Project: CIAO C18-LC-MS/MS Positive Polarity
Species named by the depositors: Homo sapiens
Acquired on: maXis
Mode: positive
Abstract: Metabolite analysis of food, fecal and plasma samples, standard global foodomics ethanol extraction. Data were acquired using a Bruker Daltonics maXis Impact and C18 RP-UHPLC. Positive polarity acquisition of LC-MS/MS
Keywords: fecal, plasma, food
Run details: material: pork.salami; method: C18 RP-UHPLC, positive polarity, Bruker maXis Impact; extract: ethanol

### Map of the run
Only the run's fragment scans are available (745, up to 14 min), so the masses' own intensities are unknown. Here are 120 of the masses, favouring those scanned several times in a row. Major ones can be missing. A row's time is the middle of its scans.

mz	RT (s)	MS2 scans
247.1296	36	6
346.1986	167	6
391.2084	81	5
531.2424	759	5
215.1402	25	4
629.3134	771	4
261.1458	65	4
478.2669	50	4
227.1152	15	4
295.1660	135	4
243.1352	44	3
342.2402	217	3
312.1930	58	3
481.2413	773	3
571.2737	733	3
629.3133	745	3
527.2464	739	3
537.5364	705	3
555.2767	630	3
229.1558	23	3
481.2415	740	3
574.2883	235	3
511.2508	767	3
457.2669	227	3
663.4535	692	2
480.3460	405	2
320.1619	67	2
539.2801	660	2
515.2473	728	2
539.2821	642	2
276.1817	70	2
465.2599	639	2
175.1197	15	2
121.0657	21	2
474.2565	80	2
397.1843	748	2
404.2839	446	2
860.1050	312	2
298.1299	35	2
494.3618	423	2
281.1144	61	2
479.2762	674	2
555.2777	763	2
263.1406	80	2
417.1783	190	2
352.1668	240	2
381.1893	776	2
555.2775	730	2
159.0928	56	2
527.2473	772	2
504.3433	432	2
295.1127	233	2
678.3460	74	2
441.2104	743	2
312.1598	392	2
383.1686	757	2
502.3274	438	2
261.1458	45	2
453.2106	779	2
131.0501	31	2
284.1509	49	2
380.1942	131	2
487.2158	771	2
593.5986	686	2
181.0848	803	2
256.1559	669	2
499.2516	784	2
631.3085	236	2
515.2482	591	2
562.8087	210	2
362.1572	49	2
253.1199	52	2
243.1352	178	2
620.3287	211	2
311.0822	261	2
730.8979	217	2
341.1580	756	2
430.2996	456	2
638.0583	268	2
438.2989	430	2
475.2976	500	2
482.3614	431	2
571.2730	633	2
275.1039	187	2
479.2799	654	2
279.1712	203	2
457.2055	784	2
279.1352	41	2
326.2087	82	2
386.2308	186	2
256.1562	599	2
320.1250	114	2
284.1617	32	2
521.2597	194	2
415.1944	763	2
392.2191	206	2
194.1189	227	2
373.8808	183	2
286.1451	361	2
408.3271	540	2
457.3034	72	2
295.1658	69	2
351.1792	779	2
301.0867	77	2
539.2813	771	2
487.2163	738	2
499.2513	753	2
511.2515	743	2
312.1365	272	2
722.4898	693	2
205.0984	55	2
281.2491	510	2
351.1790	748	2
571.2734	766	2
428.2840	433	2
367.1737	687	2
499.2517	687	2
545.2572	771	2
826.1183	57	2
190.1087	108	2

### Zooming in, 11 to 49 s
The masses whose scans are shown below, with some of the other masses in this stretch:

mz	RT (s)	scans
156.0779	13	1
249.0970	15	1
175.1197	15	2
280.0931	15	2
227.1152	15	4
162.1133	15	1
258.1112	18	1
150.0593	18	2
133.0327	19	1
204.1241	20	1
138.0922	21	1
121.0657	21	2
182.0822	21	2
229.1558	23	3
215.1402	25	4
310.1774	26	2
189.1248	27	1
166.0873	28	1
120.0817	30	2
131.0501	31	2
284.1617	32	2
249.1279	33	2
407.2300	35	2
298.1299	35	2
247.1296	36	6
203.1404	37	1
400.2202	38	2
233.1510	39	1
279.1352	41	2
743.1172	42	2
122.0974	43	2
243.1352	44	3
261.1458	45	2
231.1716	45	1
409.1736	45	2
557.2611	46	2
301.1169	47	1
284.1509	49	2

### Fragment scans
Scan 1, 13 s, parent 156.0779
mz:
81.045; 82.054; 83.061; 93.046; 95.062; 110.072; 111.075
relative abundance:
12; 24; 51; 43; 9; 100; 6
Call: histidine, C6H9N3O2, [M+H]+, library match (level 2). SMILES NC(Cc1cnc[nH]1)C(=O)O.
Peak assignments: 81.045 = C4H5N2+ from *Cc1cnc[nH]1; 83.061 = C4H7N2+ from *Cc1cnc[nH]1; 93.046 = C5H5N2+ (loss of CH5NO2); 95.062 = C5H7N2+ (loss of CH3NO2); 110.072 = C5H8N3+ histidine immonium

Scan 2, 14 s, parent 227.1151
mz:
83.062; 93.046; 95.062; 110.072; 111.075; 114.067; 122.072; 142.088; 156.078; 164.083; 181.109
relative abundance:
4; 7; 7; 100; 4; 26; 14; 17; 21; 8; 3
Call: Neutral formula C9H14N4O3 ([M+H]+); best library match Carnosine, SMILES O=C(O)C(Cc1cnc[nH]1)N=C(O)CCN.
Peak assignments: 83.062 = C4H7N2+ from *Cc1cnc[nH]1; 93.046 = C5H5N2+; 95.062 = C5H7N2+; 110.072 = C5H8N3+ histidine immonium; 122.072 = C6H8N3+; 156.078 = C6H10N3O2+ (loss of C3H5NO); 164.083 = C8H10N3O+ (loss of CH5NO2); 181.109 = C8H13N4O+ (loss of CH2O2)

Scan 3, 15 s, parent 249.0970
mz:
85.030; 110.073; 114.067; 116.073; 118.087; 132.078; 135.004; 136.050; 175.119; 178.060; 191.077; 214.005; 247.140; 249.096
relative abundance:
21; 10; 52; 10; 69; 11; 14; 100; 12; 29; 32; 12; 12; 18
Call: Elutes with scan 2, and together they fit one molecule, C9H14N4O3, as [M+H]+ there and [M+Na]+ here. The ion is then C9H14N4NaO3+.
Ranked candidates for C9H14N4O3 [M+Na]+: 10% Alanylhistidine, CC(N)C(=O)NC(Cc1cnc[nH]1)C(=O)O; 5% Carnosine, NCCC(=O)NC(Cc1cnc[nH]1)C(=O)O; 85% none of these
Peak assignments: 85.030 = C4H5O2+; 110.073 = C5H8N3+; 114.067 = C4H8N3O+; 118.087 = C5H12NO2+; 135.004 = C3H2N3NaO2+•; 136.050 = C4H7N3NaO+; 178.060 = C6H9N3NaO2+ (loss of C3H5NO); 249.096 = C9H14N4NaO3+ (precursor)

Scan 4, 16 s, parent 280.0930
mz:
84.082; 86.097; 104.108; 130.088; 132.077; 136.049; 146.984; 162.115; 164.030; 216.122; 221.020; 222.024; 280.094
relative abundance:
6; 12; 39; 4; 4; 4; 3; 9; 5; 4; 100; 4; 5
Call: C8H20NO6P, seen as [M+Na]+; assigned to Glycero-3-phosphocholine, C[N+](C)(C)CCOP(=O)([O-])OCC(O)CO. (p = 0.91).
Ranked candidates for C8H20NO6P [M+Na]+: 91% Glycero-3-phosphocholine, C[N+](C)(C)CCOP(=O)([O-])OCC(O)CO; 9% none of these
Peak assignments: 84.082 = C5H10N+; 86.097 = C5H12N+; 104.108 = C5H14NO+ choline; 162.115 = C7H16NO3+; 221.020 = C5H11NaO6P+ from *CCOP(=O)([O-])OCC(O)CO; 280.094 = C8H20NNaO6P+ (precursor)

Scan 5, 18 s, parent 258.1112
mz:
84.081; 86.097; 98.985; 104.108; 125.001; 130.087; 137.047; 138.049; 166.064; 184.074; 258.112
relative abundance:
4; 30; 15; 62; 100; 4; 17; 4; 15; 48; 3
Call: Appears at about the same time as scan 4, and the two masses fit one molecule, C8H20NO6P, as [M+Na]+ there and [M+H]+ here. Putatively Glycero-3-phosphocholine (C8H20NO6P, [M+H]+): C(OP(=O)([O-])OCC[N+](C)(C)C)C(O)CO Ambiguous: LPE O-3:0 (CCCOCC(O)COP(=O)(O)OCCN) fits too.
Peak assignments: 86.097 = C5H12N+; 98.985 = H4O4P+; 104.108 = C5H14NO+; 125.001 = C2H6O4P+; 166.064 = C5H13NO3P+ (loss of C3H8O3); 184.074 = C5H15NO4P+ (loss of C3H6O2); 258.112 = C8H21NO6P+ (precursor)

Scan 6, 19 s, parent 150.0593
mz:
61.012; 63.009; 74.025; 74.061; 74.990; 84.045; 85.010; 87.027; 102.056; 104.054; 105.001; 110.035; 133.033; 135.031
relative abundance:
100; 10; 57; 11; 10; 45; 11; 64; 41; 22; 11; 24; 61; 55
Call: C5H11NO2S, seen as [M+H]+; assigned to Methionine, CSCCC(N)C(=O)O. (p = 0.94). Likely class: Carboxylic acids and derivatives.
Ranked candidates for C5H11NO2S [M+H]+: 94% Methionine, CSCCC(N)C(=O)O; 6% none of these
Peak assignments: 61.012 = C2H5S+ (loss of C3H7NO2); 74.025 = C2H4NO2+ (loss of C3H8S); 74.061 = C3H8NO+ (loss of C2H4OS); 74.990 = C2H3OS+ (loss of C3H9NO); 84.045 = C4H6NO+; 85.010 = C4H5S+; 87.027 = C4H7S+ (loss of CH5NO2); 102.056 = C4H8NO2+ (loss of CH4S); 104.054 = C4H10NS+ (loss of CH2O2); 105.001 = C3H5O2S+ (loss of C2H7N); 133.033 = C5H9O2S+ (loss of NH3)

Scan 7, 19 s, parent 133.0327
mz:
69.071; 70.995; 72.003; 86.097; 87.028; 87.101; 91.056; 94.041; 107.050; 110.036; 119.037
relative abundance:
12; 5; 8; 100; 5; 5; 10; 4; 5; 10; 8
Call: Comes out with scan 6, and together they fit one molecule, C5H11NO2S, as [M+H]+ there and [M+H-NH3]+ here. Without that clue: Fragments with one fitting formula: 69.071 C5H9+.

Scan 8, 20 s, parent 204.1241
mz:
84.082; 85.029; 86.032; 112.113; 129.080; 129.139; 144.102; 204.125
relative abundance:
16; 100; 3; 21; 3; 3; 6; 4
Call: Ion formula C9H18NO4+; adduct and structure open. (p = 1.00).
Peak assignments: 84.082 = C5H10N+; 85.029 = C4H5O2+; 112.113 = C7H14N+ (loss of C2H4O4); 144.102 = C7H14NO2+ (loss of C2H4O2); 204.125 = C9H18NO4+ (precursor)

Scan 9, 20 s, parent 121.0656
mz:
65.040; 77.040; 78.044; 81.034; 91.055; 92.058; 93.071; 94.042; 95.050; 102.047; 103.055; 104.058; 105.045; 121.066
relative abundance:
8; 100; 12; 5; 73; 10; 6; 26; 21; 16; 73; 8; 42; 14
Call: Ion formula C8H9O+; adduct and structure open. Possibly formed in the source. (p = 1.00).
Peak assignments: 65.040 = C5H5+ (loss of C3H4O); 77.040 = C6H5+ (loss of C2H4O); 81.034 = C5H5O+ (loss of C3H4); 91.055 = C7H7+ (loss of CH2O); 93.071 = C7H9+ (loss of CO); 94.042 = C6H6O+•; 95.050 = C6H7O+ (loss of C2H2); 102.047 = C8H6+•; 103.055 = C8H7+ (loss of H2O); 121.066 = C8H9O+ (precursor)

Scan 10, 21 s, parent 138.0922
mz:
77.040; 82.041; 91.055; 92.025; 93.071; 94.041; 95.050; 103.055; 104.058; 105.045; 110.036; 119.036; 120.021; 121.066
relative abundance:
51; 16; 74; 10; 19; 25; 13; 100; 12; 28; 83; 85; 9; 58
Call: Ion formula C8H12NO+; adduct and structure open. (p = 1.00).
Peak assignments: 77.040 = C6H5+ (loss of C2H7NO); 91.055 = C7H7+ (loss of CH5NO); 92.025 = C6H4O+•; 93.071 = C7H9+ (loss of CH3NO); 94.041 = C6H6O+•; 95.050 = C6H7O+ (loss of C2H5N); 103.055 = C8H7+ (loss of H2O + NH3); 121.066 = C8H9O+ (loss of NH3)

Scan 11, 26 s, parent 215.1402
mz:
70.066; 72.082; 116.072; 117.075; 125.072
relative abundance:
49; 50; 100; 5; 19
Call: Likely formula C10H18N2O3 ([M+H]+, ion C10H19N2O3+). (p = 1.00).
Peak assignments: 70.066 = C4H8N+; 72.082 = C4H10N+; 116.072 = C5H10NO2+ (loss of C5H9NO); 125.072 = C6H9N2O+ (loss of C4H10O2)

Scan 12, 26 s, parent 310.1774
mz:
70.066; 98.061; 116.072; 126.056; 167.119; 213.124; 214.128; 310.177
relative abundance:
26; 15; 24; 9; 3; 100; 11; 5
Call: [M+H]+ of C15H23N3O4; probably Pro-Pro-Pro, O=C(O)C1CCCN1C(=O)C1CCCN1C(=O)C1CCCN1 or a near isomer. (p = 0.77).
Peak assignments: 70.066 = C4H8N+; 98.061 = C5H8NO+; 116.072 = C5H10NO2+; 126.056 = C6H8NO2+; 213.124 = C10H17N2O3+ (loss of C5H7NO); 310.177 = C15H24N3O4+ (precursor)

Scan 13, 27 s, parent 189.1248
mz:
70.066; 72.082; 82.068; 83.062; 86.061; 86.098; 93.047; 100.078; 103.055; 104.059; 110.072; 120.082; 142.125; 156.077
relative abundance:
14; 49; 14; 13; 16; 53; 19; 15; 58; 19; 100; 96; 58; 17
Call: Likely formula C8H16N2O3 ([M+H]+, ion C8H17N2O3+).

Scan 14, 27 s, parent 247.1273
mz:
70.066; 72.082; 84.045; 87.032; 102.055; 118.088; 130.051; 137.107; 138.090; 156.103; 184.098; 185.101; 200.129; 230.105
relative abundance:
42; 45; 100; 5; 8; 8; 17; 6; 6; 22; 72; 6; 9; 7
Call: Fragments with one fitting formula: 118.088 C5H12NO2+, 102.055 C4H8NO2+, 72.082 C4H10N+, 70.066 C4H8N+.

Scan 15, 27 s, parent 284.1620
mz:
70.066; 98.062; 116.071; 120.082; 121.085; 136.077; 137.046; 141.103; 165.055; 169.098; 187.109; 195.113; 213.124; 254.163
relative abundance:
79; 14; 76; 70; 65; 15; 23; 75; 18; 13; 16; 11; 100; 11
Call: Likely formula C13H21N3O4 ([M+H]+, ion C13H22N3O4+). (p = 0.80).
Ranked candidates for C13H21N3O4 [M+H]+: 40% Ala-Pro-Pro, CC(N)C(=O)N1CCCC1C(=O)N1CCCC1C(=O)O; 14% Pro-Ala-Pro, CC(NC(=O)C1CCCN1)C(=O)N1CCCC1C(=O)O; 46% none of these
Peak assignments: 70.066 = C4H8N+; 98.062 = C5H8NO+; 116.071 = C5H10NO2+; 120.082 = C8H10N+; 136.077 = C8H10NO+; 141.103 = C7H13N2O+; 169.098 = C8H13N2O2+; 187.109 = C8H15N2O3+ (loss of C5H7NO); 195.113 = C10H15N2O2+ (loss of C3H7NO2); 213.124 = C10H17N2O3+ (loss of C3H5NO)

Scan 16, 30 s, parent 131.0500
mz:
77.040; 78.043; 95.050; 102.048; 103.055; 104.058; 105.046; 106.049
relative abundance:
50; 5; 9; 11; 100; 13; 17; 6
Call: Ion formula C9H7O+; adduct and structure open. (p = 1.00).
Peak assignments: 77.040 = C6H5+ (loss of C3H2O); 102.048 = C8H6+•; 103.055 = C8H7+ (loss of CO)

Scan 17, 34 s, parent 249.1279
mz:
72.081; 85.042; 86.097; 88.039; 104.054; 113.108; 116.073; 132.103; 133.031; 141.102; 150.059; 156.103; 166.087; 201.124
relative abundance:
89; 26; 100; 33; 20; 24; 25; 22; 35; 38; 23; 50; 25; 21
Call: [M+H]+ of C10H20N2O3S; a weak lead is CSCCC(NC(=O)C(N)C(C)C)C(=O)O or something close to it. (p = 0.66).
Ranked candidates for C10H20N2O3S [M+H]+: 24% CSCCC(NC(=O)C(N)C(C)C)C(=O)O; 3% CCCC(N)C(=O)NC(CCSC)C(=O)O (in silico); 73% none of these
Peak assignments: 72.081 = C4H10N+; 86.097 = C5H12N+; 88.039 = C3H6NO2+; 104.054 = C4H10NS+; 113.108 = C6H13N2+; 132.103 = C6H14NO2+; 141.102 = C7H13N2O+; 150.059 = C5H12NO2S+ (loss of C5H9NO); 156.103 = C8H14NO2+ (loss of C2H7NOS); 166.087 = C9H12NO2+; 201.124 = C9H17N2O3+ (loss of CH4S)

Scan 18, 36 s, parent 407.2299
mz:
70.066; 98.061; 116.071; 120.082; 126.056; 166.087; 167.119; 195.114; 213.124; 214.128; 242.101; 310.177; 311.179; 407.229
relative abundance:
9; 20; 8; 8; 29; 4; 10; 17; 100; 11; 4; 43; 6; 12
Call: Likely formula C20H30N4O5 ([M+H]+, ion C20H31N4O5+). (p = 0.99).
Ranked candidates for C20H30N4O5 [M+H]+: 22% O=C(O)C1CCCN1C(=O)C1CCCN1C(=O)C1CCCN1C(=O)C1CCCN1 (in silico); 4% O=C(OC(=O)C1CCCN1C(=O)C1CCCN1)C1CCCN1C(=O)C1CCCN1; 74% none of these
Peak assignments: 70.066 = C4H8N+; 98.061 = C5H8NO+; 116.071 = C5H10NO2+; 120.082 = C8H10N+; 126.056 = C6H8NO2+; 167.119 = C9H15N2O+; 195.114 = C10H15N2O2+; 213.124 = C10H17N2O3+; 310.177 = C15H24N3O4+ (loss of C5H7NO); 407.229 = C20H31N4O5+ (precursor)

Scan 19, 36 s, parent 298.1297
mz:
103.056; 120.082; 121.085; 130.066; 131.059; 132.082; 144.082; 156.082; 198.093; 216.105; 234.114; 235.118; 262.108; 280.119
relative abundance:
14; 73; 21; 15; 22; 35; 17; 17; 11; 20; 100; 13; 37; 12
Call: Likely formula C14H19NO6 ([M+H]+, ion C14H20NO6+). (p = 0.99). Likely class: Carboxylic acids and derivatives.
Ranked candidates for C14H19NO6 [M+H]+: 28% O=C(O)C(Cc1ccccc1)NCC1(O)OCC(O)C1O; 5% O=CC(NC(Cc1ccccc1)C(=O)O)C(O)C(O)CO (in silico); 3% O=C(O)C(Cc1ccccc1)N=CC(O)C(O)C(O)CO (in silico); 64% none of these
Peak assignments: 120.082 = C8H10N+; 130.066 = C9H8N+; 132.082 = C9H10N+; 144.082 = C10H10N+; 156.082 = C11H10N+; 198.093 = C13H12NO+; 216.105 = C13H14NO2+; 234.114 = C13H16NO3+ (loss of CH2O2 + H2O); 262.108 = C14H16NO4+ (loss of 2 H2O); 280.119 = C14H18NO5+ (loss of H2O)

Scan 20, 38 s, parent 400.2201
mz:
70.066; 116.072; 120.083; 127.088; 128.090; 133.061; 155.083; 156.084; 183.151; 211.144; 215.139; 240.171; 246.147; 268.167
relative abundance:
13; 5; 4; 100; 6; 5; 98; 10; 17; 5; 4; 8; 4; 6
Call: Likely formula C17H29N5O6 ([M+H]+, ion C17H30N5O6+). (p = 1.00).
Ranked candidates for C17H29N5O6 [M+H]+: 7% CC(C)CC(NC(=O)C1CCCN1C(=O)CN)C(=O)NC(CC(N)=O)C(=O)O (in silico); 3% CCC(C)C(NC(=O)C1CCCN1C(=O)CN)C(=O)NC(CC(N)=O)C(=O)O (in silico); 90% none of these
Peak assignments: 70.066 = C4H8N+; 116.072 = C5H10NO2+; 127.088 = C6H11N2O+; 133.061 = C4H9N2O3+; 155.083 = C7H11N2O2+; 183.151 = C10H19N2O+; 240.171 = C12H22N3O2+; 268.167 = C13H22N3O3+

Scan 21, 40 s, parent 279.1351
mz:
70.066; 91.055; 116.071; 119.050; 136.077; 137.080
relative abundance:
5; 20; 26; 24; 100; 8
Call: C14H18N2O4, seen as [M+H]+. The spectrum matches tyrosyl-proline, NC(Cc1ccc(O)cc1)C(=O)N1CCCC1C(=O)O (MSI level 2).
Peak assignments: 70.066 = C4H8N+ pyrrolinium (proline/pyrrolidine immonium); 91.055 = C7H7+ benzyl/tropylium; 116.071 = C5H10NO2+ from *N1CCCC1C(=O)O; 119.050 = C8H7O+; 136.077 = C8H10NO+ tyrosine immonium

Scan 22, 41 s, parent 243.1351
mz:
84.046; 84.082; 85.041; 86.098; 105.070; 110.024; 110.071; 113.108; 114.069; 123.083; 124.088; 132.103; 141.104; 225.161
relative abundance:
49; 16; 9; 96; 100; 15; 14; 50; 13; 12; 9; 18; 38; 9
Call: Best ion formula, uncertain: C11H19N2O4+. (p = 0.87). Likely class: Carboxylic acids and derivatives.
Peak assignments: 84.046 = C4H6NO+; 84.082 = C5H10N+; 85.041 = C3H5N2O+; 86.098 = C5H12N+; 105.070 = C8H9+; 110.024 = C5H4NO2+; 113.108 = C6H13N2+; 132.103 = C6H14NO2+; 141.104 = C7H13N2O+

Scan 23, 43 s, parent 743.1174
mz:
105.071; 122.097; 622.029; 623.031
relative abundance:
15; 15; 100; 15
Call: Fragments with one fitting formula: 122.097 C8H12N+, 105.071 C8H9+.

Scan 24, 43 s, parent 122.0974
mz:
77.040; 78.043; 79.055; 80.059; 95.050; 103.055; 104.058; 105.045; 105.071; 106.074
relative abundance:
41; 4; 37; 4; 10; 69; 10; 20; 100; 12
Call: Ion formula C8H12N+; adduct and structure open. (p = 1.00).
Peak assignments: 77.040 = C6H5+ (loss of C2H7N); 79.055 = C6H7+ (loss of C2H5N); 105.071 = C8H9+ (loss of NH3)

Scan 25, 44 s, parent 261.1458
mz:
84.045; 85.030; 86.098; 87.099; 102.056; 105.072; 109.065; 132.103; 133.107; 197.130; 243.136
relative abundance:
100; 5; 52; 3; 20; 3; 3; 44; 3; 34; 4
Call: Likely formula C11H20N2O5 ([M+H]+, ion C11H21N2O5+). (p = 1.00).
Ranked candidates for C11H20N2O5 [M+H]+: 50% Glu-Leu, CC(C)CC(NC(=O)C(N)CCC(=O)O)C(=O)O; 4% glutamylisoleucine, CCC(C)C(NC(=O)C(N)CCC(=O)O)C(=O)O; 46% none of these
Peak assignments: 84.045 = C4H6NO+; 85.030 = C4H5O2+; 86.098 = C5H12N+; 102.056 = C4H8NO2+; 132.103 = C6H14NO2+; 197.130 = C10H17N2O2+ (loss of CH2O2 + H2O); 243.136 = C11H19N2O4+ (loss of H2O)

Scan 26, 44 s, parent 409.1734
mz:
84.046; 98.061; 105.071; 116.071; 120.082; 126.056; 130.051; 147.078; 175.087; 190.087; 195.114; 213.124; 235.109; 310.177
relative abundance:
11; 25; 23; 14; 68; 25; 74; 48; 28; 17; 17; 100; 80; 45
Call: [M+H]+ of C18H24N4O7; probably Asp-Phe-Gln, NC(=O)CCC(NC(=O)C(Cc1ccccc1)NC(=O)C(N)CC(=O)O)C(=O)O or a near isomer. (p = 0.72).
Peak assignments: 84.046 = C4H6NO+; 98.061 = C5H8NO+; 105.071 = C8H9+; 116.071 = C5H10NO2+; 120.082 = C8H10N+; 126.056 = C6H8NO2+; 130.051 = C5H8NO3+; 147.078 = C5H11N2O3+; 175.087 = C10H11N2O+; 190.087 = C11H12NO2+; 195.114 = C10H15N2O2+; 213.124 = C10H17N2O3+; 235.109 = C12H15N2O3+; 310.177 = C15H24N3O4+ (loss of C3HNO3)

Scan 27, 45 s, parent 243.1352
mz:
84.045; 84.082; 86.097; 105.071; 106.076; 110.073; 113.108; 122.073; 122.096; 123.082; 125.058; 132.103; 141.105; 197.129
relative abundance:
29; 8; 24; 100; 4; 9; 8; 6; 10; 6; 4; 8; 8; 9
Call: Elutes with scan 25, and the two masses fit one molecule, C11H20N2O5, as [M+H]+ there and [M+H-H2O]+ here. So this ion is probably C11H19N2O4+.
Peak assignments: 84.045 = C4H6NO+; 84.082 = C5H10N+; 86.097 = C5H12N+; 105.071 = C8H9+; 113.108 = C6H13N2+; 122.096 = C8H12N+; 123.082 = C8H11O+; 132.103 = C6H14NO2+; 197.129 = C10H17N2O2+ (loss of CH2O2)

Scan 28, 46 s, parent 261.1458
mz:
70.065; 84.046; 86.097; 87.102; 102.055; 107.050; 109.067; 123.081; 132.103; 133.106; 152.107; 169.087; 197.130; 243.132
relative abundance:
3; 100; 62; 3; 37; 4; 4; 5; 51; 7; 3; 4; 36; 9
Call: Likely formula C11H20N2O5 ([M+H]+, ion C11H21N2O5+). (p = 0.98).
Ranked candidates for C11H20N2O5 [M+H]+: 50% Glu-Leu, CC(C)CC(NC(=O)C(N)CCC(=O)O)C(=O)O; 4% glutamylisoleucine, CCC(C)C(NC(=O)C(N)CCC(=O)O)C(=O)O; 46% none of these
Peak assignments: 84.046 = C4H6NO+; 86.097 = C5H12N+; 102.055 = C4H8NO2+; 123.081 = C8H11O+; 132.103 = C6H14NO2+; 197.130 = C10H17N2O2+ (loss of CH2O2 + H2O)

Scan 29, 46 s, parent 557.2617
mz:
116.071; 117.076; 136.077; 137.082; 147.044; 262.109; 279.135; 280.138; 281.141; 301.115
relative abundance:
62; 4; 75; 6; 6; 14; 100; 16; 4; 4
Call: Ion formula C28H37N4O8+; adduct and structure open. (p = 0.99). Likely class: Carboxylic acids and derivatives.
Peak assignments: 116.071 = C5H10NO2+; 136.077 = C8H10NO+; 147.044 = C9H7O2+; 262.109 = C14H16NO4+; 279.135 = C14H19N2O4+

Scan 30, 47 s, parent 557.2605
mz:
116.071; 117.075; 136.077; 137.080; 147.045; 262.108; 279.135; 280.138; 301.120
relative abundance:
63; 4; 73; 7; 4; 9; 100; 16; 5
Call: Ion formula C28H37N4O8+; adduct and structure open. (p = 0.99).
Peak assignments: 116.071 = C5H10NO2+; 136.077 = C8H10NO+; 279.135 = C14H19N2O4+; 301.120 = C16H17N2O4+

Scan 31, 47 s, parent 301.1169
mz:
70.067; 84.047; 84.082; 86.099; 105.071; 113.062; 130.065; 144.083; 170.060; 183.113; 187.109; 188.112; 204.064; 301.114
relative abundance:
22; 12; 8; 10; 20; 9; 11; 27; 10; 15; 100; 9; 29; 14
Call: [M+Na]+ of C14H18N2O4; a weak lead is tyrosyl-proline, NC(Cc1ccc(O)cc1)C(=O)N1CCCC1C(=O)O or something close to it. (p = 0.54). Likely class: Carboxylic acids and derivatives. This ion alone may not settle the call.
Peak assignments: 70.067 = C4H8N+; 84.082 = C5H10N+; 105.071 = C8H9+; 130.065 = C9H8N+; 170.060 = C11H8NO+; 204.064 = C9H11NNaO3+ (loss of C5H7NO)

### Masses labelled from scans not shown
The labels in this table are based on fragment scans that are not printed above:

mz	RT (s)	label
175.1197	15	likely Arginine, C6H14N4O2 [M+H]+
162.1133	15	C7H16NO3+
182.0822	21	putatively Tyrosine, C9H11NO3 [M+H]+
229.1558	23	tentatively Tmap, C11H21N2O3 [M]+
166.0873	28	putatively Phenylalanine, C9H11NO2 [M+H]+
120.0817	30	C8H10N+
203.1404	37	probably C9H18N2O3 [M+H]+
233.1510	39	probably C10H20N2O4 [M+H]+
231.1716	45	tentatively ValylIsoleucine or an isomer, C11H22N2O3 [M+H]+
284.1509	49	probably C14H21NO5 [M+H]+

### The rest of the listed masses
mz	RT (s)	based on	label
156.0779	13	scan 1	putatively histidine, C6H9N3O2 [M+H]+
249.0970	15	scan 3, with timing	probably [M+Na]+ of the molecule that gives 227.1152 (putatively Carnosine)
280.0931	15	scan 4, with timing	probably [M+Na]+ of the molecule that gives 258.1112 (putatively Glycero-3-phosphocholine or an isomer)
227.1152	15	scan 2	putatively Carnosine, C9H14N4O3 [M+H]+
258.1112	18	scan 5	putatively Glycero-3-phosphocholine or an isomer, C8H20NO6P [M+H]+
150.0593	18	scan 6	Methionine, C5H11NO2S [M+H]+
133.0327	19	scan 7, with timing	probably [M+H-NH3]+ of the molecule that gives 150.0593 (Methionine)
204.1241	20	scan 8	C9H18NO4+
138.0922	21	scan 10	C8H12NO+
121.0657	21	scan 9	C8H9O+
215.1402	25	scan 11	probably C10H18N2O3 [M+H]+
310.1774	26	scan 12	likely Pro-Pro-Pro or an isomer, C15H23N3O4 [M+H]+
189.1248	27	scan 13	probably C8H16N2O3 [M+H]+
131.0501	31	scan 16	C9H7O+
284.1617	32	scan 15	probably C13H21N3O4 [M+H]+
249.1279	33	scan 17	tentatively CSCCC(NC(=O)C(N)C(C)C)C(=O)O or an isomer, C10H20N2O3S [M+H]+
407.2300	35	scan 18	probably C20H30N4O5 [M+H]+
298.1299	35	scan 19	probably C14H19NO6 [M+H]+
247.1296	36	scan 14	no label
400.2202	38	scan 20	probably C17H29N5O6 [M+H]+
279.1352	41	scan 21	putatively tyrosyl-proline, C14H18N2O4 [M+H]+
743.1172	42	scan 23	no label
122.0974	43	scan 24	C8H12N+
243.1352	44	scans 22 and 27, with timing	probably [M+H-H2O]+ of the molecule that gives 261.1458 (C11H20N2O5)
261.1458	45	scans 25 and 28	probably C11H20N2O5 [M+H]+
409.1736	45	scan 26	likely Asp-Phe-Gln or an isomer, C18H24N4O7 [M+H]+
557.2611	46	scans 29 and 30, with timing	probably [2M+H]+ of the molecule that gives 301.1169 (tentatively tyrosyl-proline or an isomer)
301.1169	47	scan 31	tentatively tyrosyl-proline or an isomer, C14H18N2O4 [M+Na]+

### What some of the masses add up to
- At 15 s, 2 masses probably come from one molecule, putatively Carnosine (C9H14N4O3): 227.1152 [M+H]+ and 249.0970 [M+Na]+.
- At 18 s, 2 masses probably come from one molecule, putatively Glycero-3-phosphocholine or an isomer (C8H20NO6P): 258.1112 [M+H]+ and 280.0931 [M+Na]+.
- At 18 s, 2 masses probably come from one molecule, Methionine (C5H11NO2S): 150.0593 [M+H]+ and 133.0327 [M+H-NH3]+.
- At 45 s, 2 masses probably come from one molecule, C11H20N2O5: 261.1458 [M+H]+ and 243.1352 [M+H-H2O]+.
- At 47 s, 2 masses probably come from one molecule, tentatively tyrosyl-proline or an isomer (C14H18N2O4): 301.1169 [M+Na]+ and 557.2611 [2M+H]+.